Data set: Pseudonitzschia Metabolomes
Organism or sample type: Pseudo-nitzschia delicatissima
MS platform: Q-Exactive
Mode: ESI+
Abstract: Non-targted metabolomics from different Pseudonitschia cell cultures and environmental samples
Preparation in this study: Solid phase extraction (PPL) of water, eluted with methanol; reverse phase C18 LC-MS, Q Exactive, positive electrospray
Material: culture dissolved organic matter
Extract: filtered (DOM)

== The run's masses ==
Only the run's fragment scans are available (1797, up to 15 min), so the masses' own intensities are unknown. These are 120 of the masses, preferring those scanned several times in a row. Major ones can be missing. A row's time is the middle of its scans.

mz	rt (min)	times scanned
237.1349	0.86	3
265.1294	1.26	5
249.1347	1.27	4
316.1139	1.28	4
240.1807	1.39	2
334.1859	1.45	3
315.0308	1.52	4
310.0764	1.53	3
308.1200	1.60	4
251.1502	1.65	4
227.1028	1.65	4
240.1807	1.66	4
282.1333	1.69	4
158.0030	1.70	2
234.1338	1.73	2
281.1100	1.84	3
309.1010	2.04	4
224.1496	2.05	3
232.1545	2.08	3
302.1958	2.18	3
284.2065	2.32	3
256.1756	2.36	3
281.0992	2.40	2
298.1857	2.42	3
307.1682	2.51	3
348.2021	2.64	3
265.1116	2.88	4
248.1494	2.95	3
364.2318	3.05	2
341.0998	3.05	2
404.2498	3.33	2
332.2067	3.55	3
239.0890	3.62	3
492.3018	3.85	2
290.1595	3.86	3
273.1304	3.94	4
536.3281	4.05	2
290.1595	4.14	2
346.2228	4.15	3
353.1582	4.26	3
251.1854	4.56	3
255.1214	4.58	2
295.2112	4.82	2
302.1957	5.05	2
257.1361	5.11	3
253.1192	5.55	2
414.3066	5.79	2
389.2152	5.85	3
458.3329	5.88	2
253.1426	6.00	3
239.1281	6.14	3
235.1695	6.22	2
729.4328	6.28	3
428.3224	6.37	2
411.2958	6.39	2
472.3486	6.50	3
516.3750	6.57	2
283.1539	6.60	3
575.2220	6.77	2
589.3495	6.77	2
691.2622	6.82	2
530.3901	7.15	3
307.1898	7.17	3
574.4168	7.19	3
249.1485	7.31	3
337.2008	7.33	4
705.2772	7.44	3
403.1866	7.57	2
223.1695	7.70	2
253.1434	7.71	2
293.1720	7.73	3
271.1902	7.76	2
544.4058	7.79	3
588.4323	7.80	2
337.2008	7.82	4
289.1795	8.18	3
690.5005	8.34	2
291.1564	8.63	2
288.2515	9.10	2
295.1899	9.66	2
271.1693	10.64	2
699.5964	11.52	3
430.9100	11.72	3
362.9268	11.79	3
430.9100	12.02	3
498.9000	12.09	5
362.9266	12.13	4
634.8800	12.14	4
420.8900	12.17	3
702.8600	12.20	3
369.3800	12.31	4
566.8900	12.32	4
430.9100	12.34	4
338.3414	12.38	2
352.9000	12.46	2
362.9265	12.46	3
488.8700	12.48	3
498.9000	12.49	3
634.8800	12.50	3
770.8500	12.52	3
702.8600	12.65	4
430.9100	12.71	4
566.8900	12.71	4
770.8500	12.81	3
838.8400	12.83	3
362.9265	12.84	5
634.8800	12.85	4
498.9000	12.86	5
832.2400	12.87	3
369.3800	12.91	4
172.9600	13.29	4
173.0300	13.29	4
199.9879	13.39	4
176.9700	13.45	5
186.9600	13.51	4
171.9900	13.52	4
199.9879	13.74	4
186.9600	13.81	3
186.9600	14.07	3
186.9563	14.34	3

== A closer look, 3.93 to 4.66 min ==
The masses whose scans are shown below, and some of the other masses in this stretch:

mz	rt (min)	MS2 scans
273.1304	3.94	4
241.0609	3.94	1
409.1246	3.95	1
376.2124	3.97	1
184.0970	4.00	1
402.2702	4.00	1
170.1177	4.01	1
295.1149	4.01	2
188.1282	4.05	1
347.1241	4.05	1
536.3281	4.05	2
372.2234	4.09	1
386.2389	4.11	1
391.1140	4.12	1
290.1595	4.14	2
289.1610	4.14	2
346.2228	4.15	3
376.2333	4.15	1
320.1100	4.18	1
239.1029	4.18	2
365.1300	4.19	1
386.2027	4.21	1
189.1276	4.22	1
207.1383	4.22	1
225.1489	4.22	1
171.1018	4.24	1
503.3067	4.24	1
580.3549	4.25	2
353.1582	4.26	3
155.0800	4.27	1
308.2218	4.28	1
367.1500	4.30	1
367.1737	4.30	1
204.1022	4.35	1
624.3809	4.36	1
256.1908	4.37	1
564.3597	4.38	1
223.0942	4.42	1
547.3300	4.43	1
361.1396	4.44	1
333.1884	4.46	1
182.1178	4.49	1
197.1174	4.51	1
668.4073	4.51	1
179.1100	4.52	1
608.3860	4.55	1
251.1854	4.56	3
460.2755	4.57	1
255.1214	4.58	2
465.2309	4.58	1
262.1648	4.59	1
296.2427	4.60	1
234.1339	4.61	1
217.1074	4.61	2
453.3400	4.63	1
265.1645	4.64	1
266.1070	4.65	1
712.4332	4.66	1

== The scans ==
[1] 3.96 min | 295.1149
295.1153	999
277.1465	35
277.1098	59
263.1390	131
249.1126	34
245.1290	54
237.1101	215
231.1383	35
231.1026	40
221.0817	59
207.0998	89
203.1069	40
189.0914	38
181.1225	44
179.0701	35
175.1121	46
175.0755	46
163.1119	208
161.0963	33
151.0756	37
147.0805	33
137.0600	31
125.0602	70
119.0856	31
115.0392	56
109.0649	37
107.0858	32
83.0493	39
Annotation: Composition C13H20NaO6+; not identified further. Another ion of the same compound would help confirm this. Estimated probability 0.94.
Peak assignments:
- m/z 295.1153 C13H20NaO6+ (precursor)
- m/z 237.1101 C11H18NaO4+
- m/z 221.0817 C12H13O4+
- m/z 207.0998 C10H16NaO3+
- m/z 203.1069 C13H15O2+
- m/z 189.0914 C12H13O2+
- m/z 181.1225 C11H17O2+
- m/z 179.0701 C10H11O3+
- m/z 175.1121 C12H15O+
- m/z 175.0755 C11H11O2+
- m/z 163.1119 C11H15O+
- m/z 161.0963 C11H13O+
- m/z 151.0756 C9H11O2+
- m/z 147.0805 C10H11O+
- m/z 137.0600 C8H9O2+
- m/z 125.0602 C7H9O2+
- m/z 119.0856 C9H11+
- m/z 115.0392 C5H7O3+
- m/z 109.0649 C7H9O+
- m/z 107.0858 C8H11+
- m/z 83.0493 C5H7O+

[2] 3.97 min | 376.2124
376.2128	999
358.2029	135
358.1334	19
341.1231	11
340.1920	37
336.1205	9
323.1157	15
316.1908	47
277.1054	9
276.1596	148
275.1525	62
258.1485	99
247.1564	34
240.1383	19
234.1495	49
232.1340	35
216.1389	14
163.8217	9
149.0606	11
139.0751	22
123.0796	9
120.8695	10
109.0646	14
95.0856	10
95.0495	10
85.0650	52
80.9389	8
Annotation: Composition C21H30NO5+; not identified further. Estimated probability 0.97.
Peak assignments:
- m/z 376.2128 C21H30NO5+ (precursor)
- m/z 358.2029 C21H28NO4+
- m/z 340.1920 C21H26NO3+
- m/z 316.1908 C19H26NO3+
- m/z 276.1596 C16H22NO3+
- m/z 275.1525 C16H21NO3+•
- m/z 258.1485 C16H20NO2+
- m/z 247.1564 C15H21NO2+•
- m/z 240.1383 C16H18NO+
- m/z 234.1495 C14H20NO2+
- m/z 232.1340 C14H18NO2+
- m/z 216.1389 C14H18NO+
- m/z 149.0606 C9H9O2+
- m/z 139.0751 C8H11O2+
- m/z 109.0646 C7H9O+
- m/z 95.0856 C7H11+
- m/z 95.0495 C6H7O+
- m/z 85.0650 C5H9O+

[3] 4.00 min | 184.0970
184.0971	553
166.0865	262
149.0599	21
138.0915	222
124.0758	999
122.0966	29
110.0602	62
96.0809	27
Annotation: Ion C9H14NO3+, likely [M+H]+ of C9H13NO3; structure open. Estimated probability 0.91.
Peak assignments:
- m/z 184.0971 C9H14NO3+ (precursor)
- m/z 166.0865 C9H12NO2+
- m/z 138.0915 C8H12NO+
- m/z 124.0758 C7H10NO+
- m/z 110.0602 C6H8NO+
Ranked candidates for C9H13NO3 [M+H]+:
- CC1(C)OC(=O)C2C(=O)NCCC21: 0.07
- O=C(O)CC12CCCN1C(=O)CC2 (in silico): 0.04
- something else: 0.89

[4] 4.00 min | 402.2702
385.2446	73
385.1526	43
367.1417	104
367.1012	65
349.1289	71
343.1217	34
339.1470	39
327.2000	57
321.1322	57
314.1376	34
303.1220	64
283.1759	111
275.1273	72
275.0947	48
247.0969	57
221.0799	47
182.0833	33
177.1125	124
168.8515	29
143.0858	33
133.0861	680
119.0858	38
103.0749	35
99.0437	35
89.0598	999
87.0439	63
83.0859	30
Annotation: Ion C17H40NO9+, likely [M+NH4]+ of C17H36O9; structure open. Estimated probability 0.97. Likely class: Organooxygen compounds.
Peak assignments:
- m/z 385.2446 C17H37O9+
- m/z 283.1759 C12H27O7+
- m/z 177.1125 C8H17O4+
- m/z 133.0861 C6H13O3+
- m/z 89.0598 C4H9O2+
- m/z 87.0439 C4H7O2+

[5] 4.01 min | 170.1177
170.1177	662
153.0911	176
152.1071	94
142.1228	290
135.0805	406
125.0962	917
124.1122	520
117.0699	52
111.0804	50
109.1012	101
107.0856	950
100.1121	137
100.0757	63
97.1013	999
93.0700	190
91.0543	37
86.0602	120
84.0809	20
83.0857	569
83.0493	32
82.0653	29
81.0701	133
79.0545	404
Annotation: Composition C9H16NO2+; not identified further. Estimated probability 1.00.
Peak assignments:
- m/z 170.1177 C9H16NO2+ (precursor)
- m/z 153.0911 C9H13O2+
- m/z 152.1071 C9H14NO+
- m/z 142.1228 C8H16NO+
- m/z 135.0805 C9H11O+
- m/z 125.0962 C8H13O+
- m/z 124.1122 C8H14N+
- m/z 117.0699 C9H9+
- m/z 111.0804 C7H11O+
- m/z 109.1012 C8H13+
- m/z 107.0856 C8H11+
- m/z 100.1121 C6H14N+
- m/z 100.0757 C5H10NO+
- m/z 97.1013 C7H13+
- m/z 93.0700 C7H9+
- m/z 86.0602 C4H8NO+
- m/z 83.0857 C6H11+
- m/z 81.0701 C6H9+
- m/z 79.0545 C6H7+

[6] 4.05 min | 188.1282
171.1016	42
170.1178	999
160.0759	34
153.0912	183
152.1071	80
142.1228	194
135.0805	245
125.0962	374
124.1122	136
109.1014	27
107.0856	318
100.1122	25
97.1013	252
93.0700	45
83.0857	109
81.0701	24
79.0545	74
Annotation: Tentatively 9-amino-9-oxononanoic acid, NC(=O)CCCCCCCC(=O)O (C9H17NO3, [M+H]+). Estimated probability 0.53. Likely class: Fatty Acyls.
Peak assignments:
- m/z 171.1016 C9H15O3+
- m/z 170.1178 C9H16NO2+
- m/z 153.0912 C9H13O2+
- m/z 152.1071 C9H14NO+
- m/z 142.1228 C8H16NO+
- m/z 135.0805 C9H11O+
- m/z 125.0962 C8H13O+
- m/z 124.1122 C8H14N+
- m/z 107.0856 C8H11+
- m/z 97.1013 C7H13+
- m/z 93.0700 C7H9+
- m/z 83.0857 C6H11+
- m/z 79.0545 C6H7+
Ranked candidates for C9H17NO3 [M+H]+:
- 9-amino-9-oxononanoic acid, NC(=O)CCCCCCCC(=O)O: 0.53
- 8-amino-7-oxononanoic acid, CC(N)C(=O)CCCCCC(=O)O: 0.07
- 8-amino-2-methyl-8-oxooctanoic acid, CC(CCCCCC(N)=O)C(=O)O: 0.05
- something else: 0.35

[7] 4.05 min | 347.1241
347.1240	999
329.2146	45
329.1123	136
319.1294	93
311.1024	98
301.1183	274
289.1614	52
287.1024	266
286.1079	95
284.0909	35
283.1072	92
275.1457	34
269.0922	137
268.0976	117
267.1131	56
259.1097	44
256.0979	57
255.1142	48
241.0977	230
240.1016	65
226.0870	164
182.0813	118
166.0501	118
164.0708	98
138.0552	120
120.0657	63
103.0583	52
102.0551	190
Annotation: Ion C17H19N2O6+, likely [M+H]+ of C17H18N2O6; structure open. Estimated probability 0.80.
Peak assignments:
- m/z 347.1240 C17H19N2O6+ (precursor)
- m/z 329.1123 C17H17N2O5+
- m/z 319.1294 C16H19N2O5+
- m/z 311.1024 C17H15N2O4+
- m/z 301.1183 C16H17N2O4+
- m/z 287.1024 C15H15N2O4+
- m/z 286.1079 C16H16NO4+
- m/z 283.1072 C16H15N2O3+
- m/z 269.0922 C15H13N2O3+
- m/z 268.0976 C16H14NO3+
- m/z 267.1131 C16H15N2O2+
- m/z 256.0979 C15H14NO3+
- m/z 255.1142 C15H15N2O2+
- m/z 241.0977 C14H13N2O2+
- m/z 240.1016 C15H14NO2+
- m/z 226.0870 C14H12NO2+
- m/z 182.0813 C9H12NO3+
- m/z 166.0501 C8H8NO3+
- m/z 164.0708 C9H10NO2+
- m/z 138.0552 C7H8NO2+
- m/z 120.0657 C4H10NO3+
- m/z 102.0551 C4H8NO2+

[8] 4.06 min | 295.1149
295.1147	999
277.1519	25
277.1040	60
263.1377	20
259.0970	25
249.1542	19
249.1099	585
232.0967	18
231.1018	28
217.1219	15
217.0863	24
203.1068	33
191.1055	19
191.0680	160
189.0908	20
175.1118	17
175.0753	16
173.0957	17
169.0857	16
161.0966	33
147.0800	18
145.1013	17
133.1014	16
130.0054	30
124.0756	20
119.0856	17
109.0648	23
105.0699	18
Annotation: Composition C13H20NaO6+; not identified further. Another ion of the same compound would help confirm this. Estimated probability 0.92.
Peak assignments:
- m/z 295.1147 C13H20NaO6+ (precursor)
- m/z 277.1040 C13H18NaO5+
- m/z 249.1099 C12H18NaO4+
- m/z 217.0863 C13H13O3+
- m/z 203.1068 C13H15O2+
- m/z 191.0680 C9H12NaO3+
- m/z 161.0966 C11H13O+

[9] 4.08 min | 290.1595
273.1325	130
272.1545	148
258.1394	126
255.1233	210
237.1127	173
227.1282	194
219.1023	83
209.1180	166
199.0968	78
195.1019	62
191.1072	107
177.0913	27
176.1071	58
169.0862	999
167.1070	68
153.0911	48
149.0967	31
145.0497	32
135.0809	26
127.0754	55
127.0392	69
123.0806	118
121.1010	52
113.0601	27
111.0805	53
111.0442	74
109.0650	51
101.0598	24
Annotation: Ion C13H24NO6+, likely [M+NH4]+ of C13H20O6; structure open. Estimated probability 0.97.
Peak assignments:
- m/z 273.1325 C13H21O6+
- m/z 255.1233 C13H19O5+
- m/z 237.1127 C13H17O4+
- m/z 227.1282 C12H19O4+
- m/z 219.1023 C13H15O3+
- m/z 209.1180 C12H17O3+
- m/z 199.0968 C10H15O4+
- m/z 195.1019 C11H15O3+
- m/z 191.1072 C12H15O2+
- m/z 176.1071 C11H14NO+
- m/z 169.0862 C9H13O3+
- m/z 167.1070 C10H15O2+
- m/z 153.0911 C9H13O2+
- m/z 127.0754 C7H11O2+
- m/z 127.0392 C6H7O3+
- m/z 123.0806 C8H11O+
- m/z 121.1010 C9H13+
- m/z 111.0805 C7H11O+
- m/z 111.0442 C6H7O2+
- m/z 109.0650 C7H9O+

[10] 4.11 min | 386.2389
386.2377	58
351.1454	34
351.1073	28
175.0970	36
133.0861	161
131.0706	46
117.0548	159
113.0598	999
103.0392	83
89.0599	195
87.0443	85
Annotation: Ion C16H36NO9+, likely [M+NH4]+ of C16H32O9; structure open. Estimated probability 0.95.
Peak assignments:
- m/z 386.2377 C16H36NO9+ (precursor)
- m/z 133.0861 C6H13O3+
- m/z 131.0706 C6H11O3+
- m/z 117.0548 C5H9O3+
- m/z 113.0598 C6H9O2+
- m/z 103.0392 C4H7O3+
- m/z 89.0599 C4H9O2+
- m/z 87.0443 C4H7O2+

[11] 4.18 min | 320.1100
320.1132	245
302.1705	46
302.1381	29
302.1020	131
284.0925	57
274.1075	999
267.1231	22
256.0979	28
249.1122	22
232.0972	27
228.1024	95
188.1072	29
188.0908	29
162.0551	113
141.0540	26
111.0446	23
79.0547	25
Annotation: Best ion formula, uncertain: C14H19NNaO6+. Another ion of the same compound would help confirm this.

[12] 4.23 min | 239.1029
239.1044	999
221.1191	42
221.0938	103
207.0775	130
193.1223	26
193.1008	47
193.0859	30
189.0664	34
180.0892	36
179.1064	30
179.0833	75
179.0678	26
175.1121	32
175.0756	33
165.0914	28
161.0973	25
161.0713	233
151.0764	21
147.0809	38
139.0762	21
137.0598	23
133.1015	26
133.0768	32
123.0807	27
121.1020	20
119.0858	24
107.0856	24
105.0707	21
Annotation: Ion C11H15N2O4+, likely [M+H]+ of C11H14N2O4; structure open. Estimated probability 0.91.
Peak assignments:
- m/z 239.1044 C11H15N2O4+ (precursor)
- m/z 207.0775 C10H11N2O3+
- m/z 189.0664 C10H9N2O2+
- m/z 165.0914 C10H13O2+
- m/z 161.0713 C9H9N2O+
- m/z 151.0764 C9H11O2+
- m/z 147.0809 C10H11O+
- m/z 139.0762 C8H11O2+
- m/z 137.0598 C8H9O2+
- m/z 133.1015 C10H13+
- m/z 133.0768 C8H9N2+
- m/z 123.0807 C8H11O+
- m/z 121.1020 C9H13+
- m/z 119.0858 C9H11+
- m/z 107.0856 C8H11+
- m/z 105.0707 C8H9+
Ranked candidates for C11H14N2O4 [M+H]+:
- 3-[5-(3-methoxy-3-oxopropyl)pyrazin-2-yl]propanoic acid, COC(=O)CCc1cnc(CCC(=O)O)cn1: 0.27
- something else: 0.73

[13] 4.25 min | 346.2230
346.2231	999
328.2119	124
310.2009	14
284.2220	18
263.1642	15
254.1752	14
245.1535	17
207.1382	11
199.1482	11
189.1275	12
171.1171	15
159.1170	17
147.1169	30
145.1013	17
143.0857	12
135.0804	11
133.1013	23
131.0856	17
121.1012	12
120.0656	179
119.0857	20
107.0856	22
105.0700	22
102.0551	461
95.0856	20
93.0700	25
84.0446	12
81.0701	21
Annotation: Ion C17H32NO6+, likely [M+H]+ of C17H31NO6; structure open. Estimated probability 0.75.
Peak assignments:
- m/z 346.2231 C17H32NO6+ (precursor)
- m/z 328.2119 C17H30NO5+
- m/z 147.1169 C11H15+
- m/z 133.1013 C10H13+
- m/z 120.0656 C4H10NO3+
- m/z 119.0857 C9H11+
- m/z 107.0856 C8H11+
- m/z 105.0700 C8H9+
- m/z 102.0551 C4H8NO2+
- m/z 95.0856 C7H11+
- m/z 93.0700 C7H9+
- m/z 81.0701 C6H9+

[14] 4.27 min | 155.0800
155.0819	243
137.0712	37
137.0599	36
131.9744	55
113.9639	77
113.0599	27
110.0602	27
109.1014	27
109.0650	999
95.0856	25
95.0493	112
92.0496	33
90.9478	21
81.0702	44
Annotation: Ion C7H11N2O2+, likely [M+H]+ of C7H10N2O2; structure open.

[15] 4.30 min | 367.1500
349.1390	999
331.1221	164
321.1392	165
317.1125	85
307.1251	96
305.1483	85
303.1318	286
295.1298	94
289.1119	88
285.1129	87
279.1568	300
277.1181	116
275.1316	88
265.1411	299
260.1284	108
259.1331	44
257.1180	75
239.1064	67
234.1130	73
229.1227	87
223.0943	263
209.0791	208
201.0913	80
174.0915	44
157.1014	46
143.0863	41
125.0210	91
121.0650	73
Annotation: Ion C17H23N2O7+, likely [M+H]+ of C17H22N2O7; structure open. Estimated probability 0.81.
Peak assignments:
- m/z 349.1390 C17H21N2O6+
- m/z 317.1125 C16H17N2O5+
- m/z 303.1318 C13H21NO7+•
- m/z 295.1298 C14H19N2O5+
- m/z 277.1181 C14H17N2O4+
- m/z 260.1284 C15H18NO3+
- m/z 259.1331 C16H19O3+
- m/z 257.1180 C16H17O3+
- m/z 239.1064 C16H15O2+
- m/z 234.1130 C13H16NO3+
- m/z 229.1227 C15H17O2+
- m/z 201.0913 C13H13O2+
- m/z 174.0915 C11H12NO+
- m/z 157.1014 C12H13+
- m/z 143.0863 C11H11+
- m/z 121.0650 C8H9O+

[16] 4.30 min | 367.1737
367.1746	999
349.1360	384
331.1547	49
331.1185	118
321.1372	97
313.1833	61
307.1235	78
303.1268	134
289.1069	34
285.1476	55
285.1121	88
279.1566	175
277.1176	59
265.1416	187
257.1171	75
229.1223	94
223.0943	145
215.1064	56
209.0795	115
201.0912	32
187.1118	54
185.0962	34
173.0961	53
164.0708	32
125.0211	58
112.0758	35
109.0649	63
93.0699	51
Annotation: Low-mass fragments fit 112.0758 C6H10NO+, 109.0649 C7H9O+, 93.0699 C7H9+.

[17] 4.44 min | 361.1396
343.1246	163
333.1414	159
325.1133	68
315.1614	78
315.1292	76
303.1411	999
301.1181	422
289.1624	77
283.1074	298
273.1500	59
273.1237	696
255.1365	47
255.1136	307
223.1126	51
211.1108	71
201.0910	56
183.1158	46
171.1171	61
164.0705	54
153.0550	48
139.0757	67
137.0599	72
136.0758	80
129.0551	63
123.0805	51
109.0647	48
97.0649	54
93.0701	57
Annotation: Neutral losses: C2H4O2 to 301.1181. Low-mass fragments fit 171.1171 C13H15+, 136.0758 C8H10NO+, 129.0551 C6H9O3+, 123.0805 C8H11O+, 97.0649 C6H9O+, 93.0701 C7H9+.

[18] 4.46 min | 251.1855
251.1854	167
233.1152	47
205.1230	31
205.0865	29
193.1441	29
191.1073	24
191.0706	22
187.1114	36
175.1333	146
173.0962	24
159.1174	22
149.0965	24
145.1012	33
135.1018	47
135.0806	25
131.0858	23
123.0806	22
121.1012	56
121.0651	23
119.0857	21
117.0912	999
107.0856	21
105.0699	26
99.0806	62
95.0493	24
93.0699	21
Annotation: Ion C12H27O5+, likely [M+H]+ of C12H26O5; structure open. Estimated probability 0.99. Likely class: Organooxygen compounds.
Peak assignments:
- m/z 251.1854 C12H27O5+ (precursor)
- m/z 175.1333 C9H19O3+
- m/z 135.1018 C6H15O3+
- m/z 121.1012 C9H13+
- m/z 117.0912 C6H13O2+
- m/z 99.0806 C6H11O+

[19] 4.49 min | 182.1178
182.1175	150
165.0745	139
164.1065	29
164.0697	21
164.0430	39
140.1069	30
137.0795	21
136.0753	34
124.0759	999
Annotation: Ion C10H16NO2+, likely [M+H]+ of C10H15NO2; structure open. Estimated probability 0.79.
Peak assignments:
- m/z 182.1175 C10H16NO2+ (precursor)
- m/z 124.0759 C7H10NO+

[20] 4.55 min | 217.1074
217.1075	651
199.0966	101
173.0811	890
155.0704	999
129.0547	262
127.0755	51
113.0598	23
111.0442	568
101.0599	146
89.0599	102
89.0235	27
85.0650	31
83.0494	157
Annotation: Composition C10H17O5+; not identified further. Estimated probability 0.99.
Peak assignments:
- m/z 217.1075 C10H17O5+ (precursor)
- m/z 199.0966 C10H15O4+
- m/z 173.0811 C8H13O4+
- m/z 155.0704 C8H11O3+
- m/z 129.0547 C6H9O3+
- m/z 127.0755 C7H11O2+
- m/z 111.0442 C6H7O2+
- m/z 101.0599 C5H9O2+
- m/z 89.0599 C4H9O2+
- m/z 83.0494 C5H7O+

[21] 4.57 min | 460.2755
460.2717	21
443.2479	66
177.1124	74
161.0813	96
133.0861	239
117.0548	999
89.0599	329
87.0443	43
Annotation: [M+NH4]+ of C19H38O11, probably COC(=O)COCCOCCOCCOCCOCCOCCOCCOCCO. Estimated probability 0.74. Likely class: Carboxylic acids and derivatives.
Peak assignments:
- m/z 460.2717 C19H42NO11+ (precursor)
- m/z 443.2479 C19H39O11+
- m/z 177.1124 C8H17O4+ (*CCOCCOCCOCCO)
- m/z 161.0813 C7H13O4+
- m/z 133.0861 C6H13O3+ (*CCOCCOCCO)
- m/z 117.0548 C5H9O3+
- m/z 89.0599 C4H9O2+ (*CCOCCO)
- m/z 87.0443 C4H7O2+
Ranked candidates for C19H38O11 [M+NH4]+:
- COC(=O)COCCOCCOCCOCCOCCOCCOCCOCCO: 0.74
- O=C(O)CCOCCOCCOCCOCCOCCOCCOCCOCCO: 0.05
- something else: 0.21

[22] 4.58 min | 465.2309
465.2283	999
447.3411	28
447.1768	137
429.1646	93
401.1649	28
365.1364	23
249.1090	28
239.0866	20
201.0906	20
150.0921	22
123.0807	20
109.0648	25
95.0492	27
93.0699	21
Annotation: Comes out with scan 21, and the two masses fit one molecule, C19H38O11, as [M+NH4]+ there and [M+Na]+ here. From this scan alone: Low-mass fragments fit 150.0921 C9H12NO+, 123.0807 C8H11O+, 109.0648 C7H9O+, 95.0492 C6H7O+, 93.0699 C7H9+.

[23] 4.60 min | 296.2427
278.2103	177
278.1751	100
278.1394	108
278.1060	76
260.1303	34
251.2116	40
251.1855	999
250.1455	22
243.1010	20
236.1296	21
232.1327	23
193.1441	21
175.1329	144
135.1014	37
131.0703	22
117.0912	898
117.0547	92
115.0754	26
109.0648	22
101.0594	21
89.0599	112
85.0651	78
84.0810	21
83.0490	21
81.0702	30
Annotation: Tentatively CCOCC(C)OCC(C)OCC(C)OCC(C)O (C14H30O5, [M+NH4]+). Estimated probability 0.58. Likely class: Organooxygen compounds.
Peak assignments:
- m/z 251.1855 C12H27O5+
- m/z 117.0912 C6H13O2+
- m/z 117.0547 C5H9O3+
- m/z 89.0599 C4H9O2+
- m/z 85.0651 C5H9O+
Ranked candidates for C14H30O5 [M+NH4]+:
- CCOCC(C)OCC(C)OCC(C)OCC(C)O: 0.58
- 2-[2-[2-(2-ethoxypropoxy)propoxy]propoxy]propan-1-ol, CCOC(C)COC(C)COC(C)COC(C)CO: 0.06
- something else: 0.36

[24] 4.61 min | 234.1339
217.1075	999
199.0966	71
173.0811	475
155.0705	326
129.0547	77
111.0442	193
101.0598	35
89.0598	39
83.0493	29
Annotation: Composition C10H20NO5+; not identified further. Estimated probability 1.00.
Peak assignments:
- m/z 217.1075 C10H17O5+
- m/z 199.0966 C10H15O4+
- m/z 173.0811 C8H13O4+
- m/z 155.0705 C8H11O3+
- m/z 129.0547 C6H9O3+
- m/z 111.0442 C6H7O2+

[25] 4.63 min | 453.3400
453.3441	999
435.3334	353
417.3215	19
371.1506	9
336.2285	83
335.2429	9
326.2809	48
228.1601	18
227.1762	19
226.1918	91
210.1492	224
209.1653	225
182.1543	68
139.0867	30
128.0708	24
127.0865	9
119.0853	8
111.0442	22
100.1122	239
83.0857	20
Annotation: Low-mass fragments fit 139.0867 C7H11N2O+, 128.0708 C6H10NO2+, 111.0442 C6H7O2+, 100.1122 C6H14N+, 83.0857 C6H11+.

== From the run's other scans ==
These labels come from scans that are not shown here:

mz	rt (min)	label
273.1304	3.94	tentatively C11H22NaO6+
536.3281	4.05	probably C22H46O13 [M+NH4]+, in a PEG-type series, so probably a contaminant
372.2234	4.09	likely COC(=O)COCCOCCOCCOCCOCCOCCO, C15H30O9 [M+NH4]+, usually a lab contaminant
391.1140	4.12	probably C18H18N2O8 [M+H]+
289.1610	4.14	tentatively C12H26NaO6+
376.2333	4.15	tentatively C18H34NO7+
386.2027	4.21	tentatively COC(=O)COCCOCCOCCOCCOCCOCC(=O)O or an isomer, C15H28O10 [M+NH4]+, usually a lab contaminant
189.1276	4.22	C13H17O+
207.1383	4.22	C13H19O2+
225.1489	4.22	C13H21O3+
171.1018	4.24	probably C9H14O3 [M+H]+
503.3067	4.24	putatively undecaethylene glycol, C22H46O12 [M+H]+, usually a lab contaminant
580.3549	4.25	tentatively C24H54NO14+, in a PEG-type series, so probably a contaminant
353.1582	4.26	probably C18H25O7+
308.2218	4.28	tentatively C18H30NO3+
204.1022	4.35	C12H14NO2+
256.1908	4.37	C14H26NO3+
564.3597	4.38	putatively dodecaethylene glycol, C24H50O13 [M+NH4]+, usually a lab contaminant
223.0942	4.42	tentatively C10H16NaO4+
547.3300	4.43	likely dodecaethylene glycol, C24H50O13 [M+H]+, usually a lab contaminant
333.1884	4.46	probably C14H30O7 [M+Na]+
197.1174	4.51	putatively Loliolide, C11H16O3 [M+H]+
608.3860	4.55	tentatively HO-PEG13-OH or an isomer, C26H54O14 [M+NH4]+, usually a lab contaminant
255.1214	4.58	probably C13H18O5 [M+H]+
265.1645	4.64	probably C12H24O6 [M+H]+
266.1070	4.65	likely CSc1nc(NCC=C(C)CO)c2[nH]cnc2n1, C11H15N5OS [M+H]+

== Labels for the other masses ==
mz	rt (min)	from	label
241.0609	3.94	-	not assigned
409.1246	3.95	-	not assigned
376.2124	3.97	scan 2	C21H30NO5+
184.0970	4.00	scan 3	probably C9H13NO3 [M+H]+
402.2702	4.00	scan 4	probably C17H36O9 [M+NH4]+
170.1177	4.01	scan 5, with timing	probably [M+H-H2O]+ of the molecule that gives 188.1282 (tentatively 9-amino-9-oxononanoic acid)
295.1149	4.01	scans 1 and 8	probably C13H20NaO6+
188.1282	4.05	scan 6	tentatively 9-amino-9-oxononanoic acid, C9H17NO3 [M+H]+
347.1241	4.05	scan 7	probably C17H18N2O6 [M+H]+
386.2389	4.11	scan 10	probably C16H32O9 [M+NH4]+, in a PEG-type series, so probably a contaminant
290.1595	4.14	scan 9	probably C13H20O6 [M+NH4]+
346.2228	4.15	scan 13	probably C17H31NO6 [M+H]+
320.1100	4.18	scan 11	tentatively C14H19NNaO6+
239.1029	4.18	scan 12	probably C11H14N2O4 [M+H]+
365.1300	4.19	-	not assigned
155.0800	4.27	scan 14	probably C7H10N2O2 [M+H]+
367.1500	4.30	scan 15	probably C17H22N2O7 [M+H]+
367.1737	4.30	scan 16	not assigned
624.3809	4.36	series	likely an ethoxylated polymer, in a series 44.026 Da apart in neutral mass
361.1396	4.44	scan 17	not assigned
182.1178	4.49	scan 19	probably C10H15NO2 [M+H]+
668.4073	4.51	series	likely an ethoxylated polymer, in a series 44.026 Da apart in neutral mass
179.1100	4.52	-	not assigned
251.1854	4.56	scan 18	probably C12H26O5 [M+H]+
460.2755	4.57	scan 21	likely COC(=O)COCCOCCOCCOCCOCCOCCOCCOCCO, C19H38O11 [M+NH4]+, usually a lab contaminant
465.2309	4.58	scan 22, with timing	probably [M+Na]+ of the molecule that gives 460.2755 (likely COC(=O)COCCOCCOCCOCCOCCOCCOCCOCCO), usually a lab contaminant
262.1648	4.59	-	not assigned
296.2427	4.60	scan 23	tentatively CCOCC(C)OCC(C)OCC(C)OCC(C)O, C14H30O5 [M+NH4]+, usually a lab contaminant
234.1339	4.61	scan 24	C10H20NO5+
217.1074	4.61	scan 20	C10H17O5+
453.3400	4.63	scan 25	not assigned
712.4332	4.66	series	likely an ethoxylated polymer, in a series 44.026 Da apart in neutral mass

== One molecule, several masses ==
- At 4.05 min, 2 masses probably come from one molecule, tentatively 9-amino-9-oxononanoic acid (C9H17NO3): 188.1282 [M+H]+ and 170.1177 [M+H-H2O]+.
- At 4.57 min, 2 masses probably come from one molecule, likely COC(=O)COCCOCCOCCOCCOCCOCCOCCOCCO (C19H38O11), usually a lab contaminant: 460.2755 [M+NH4]+ and 465.2309 [M+Na]+.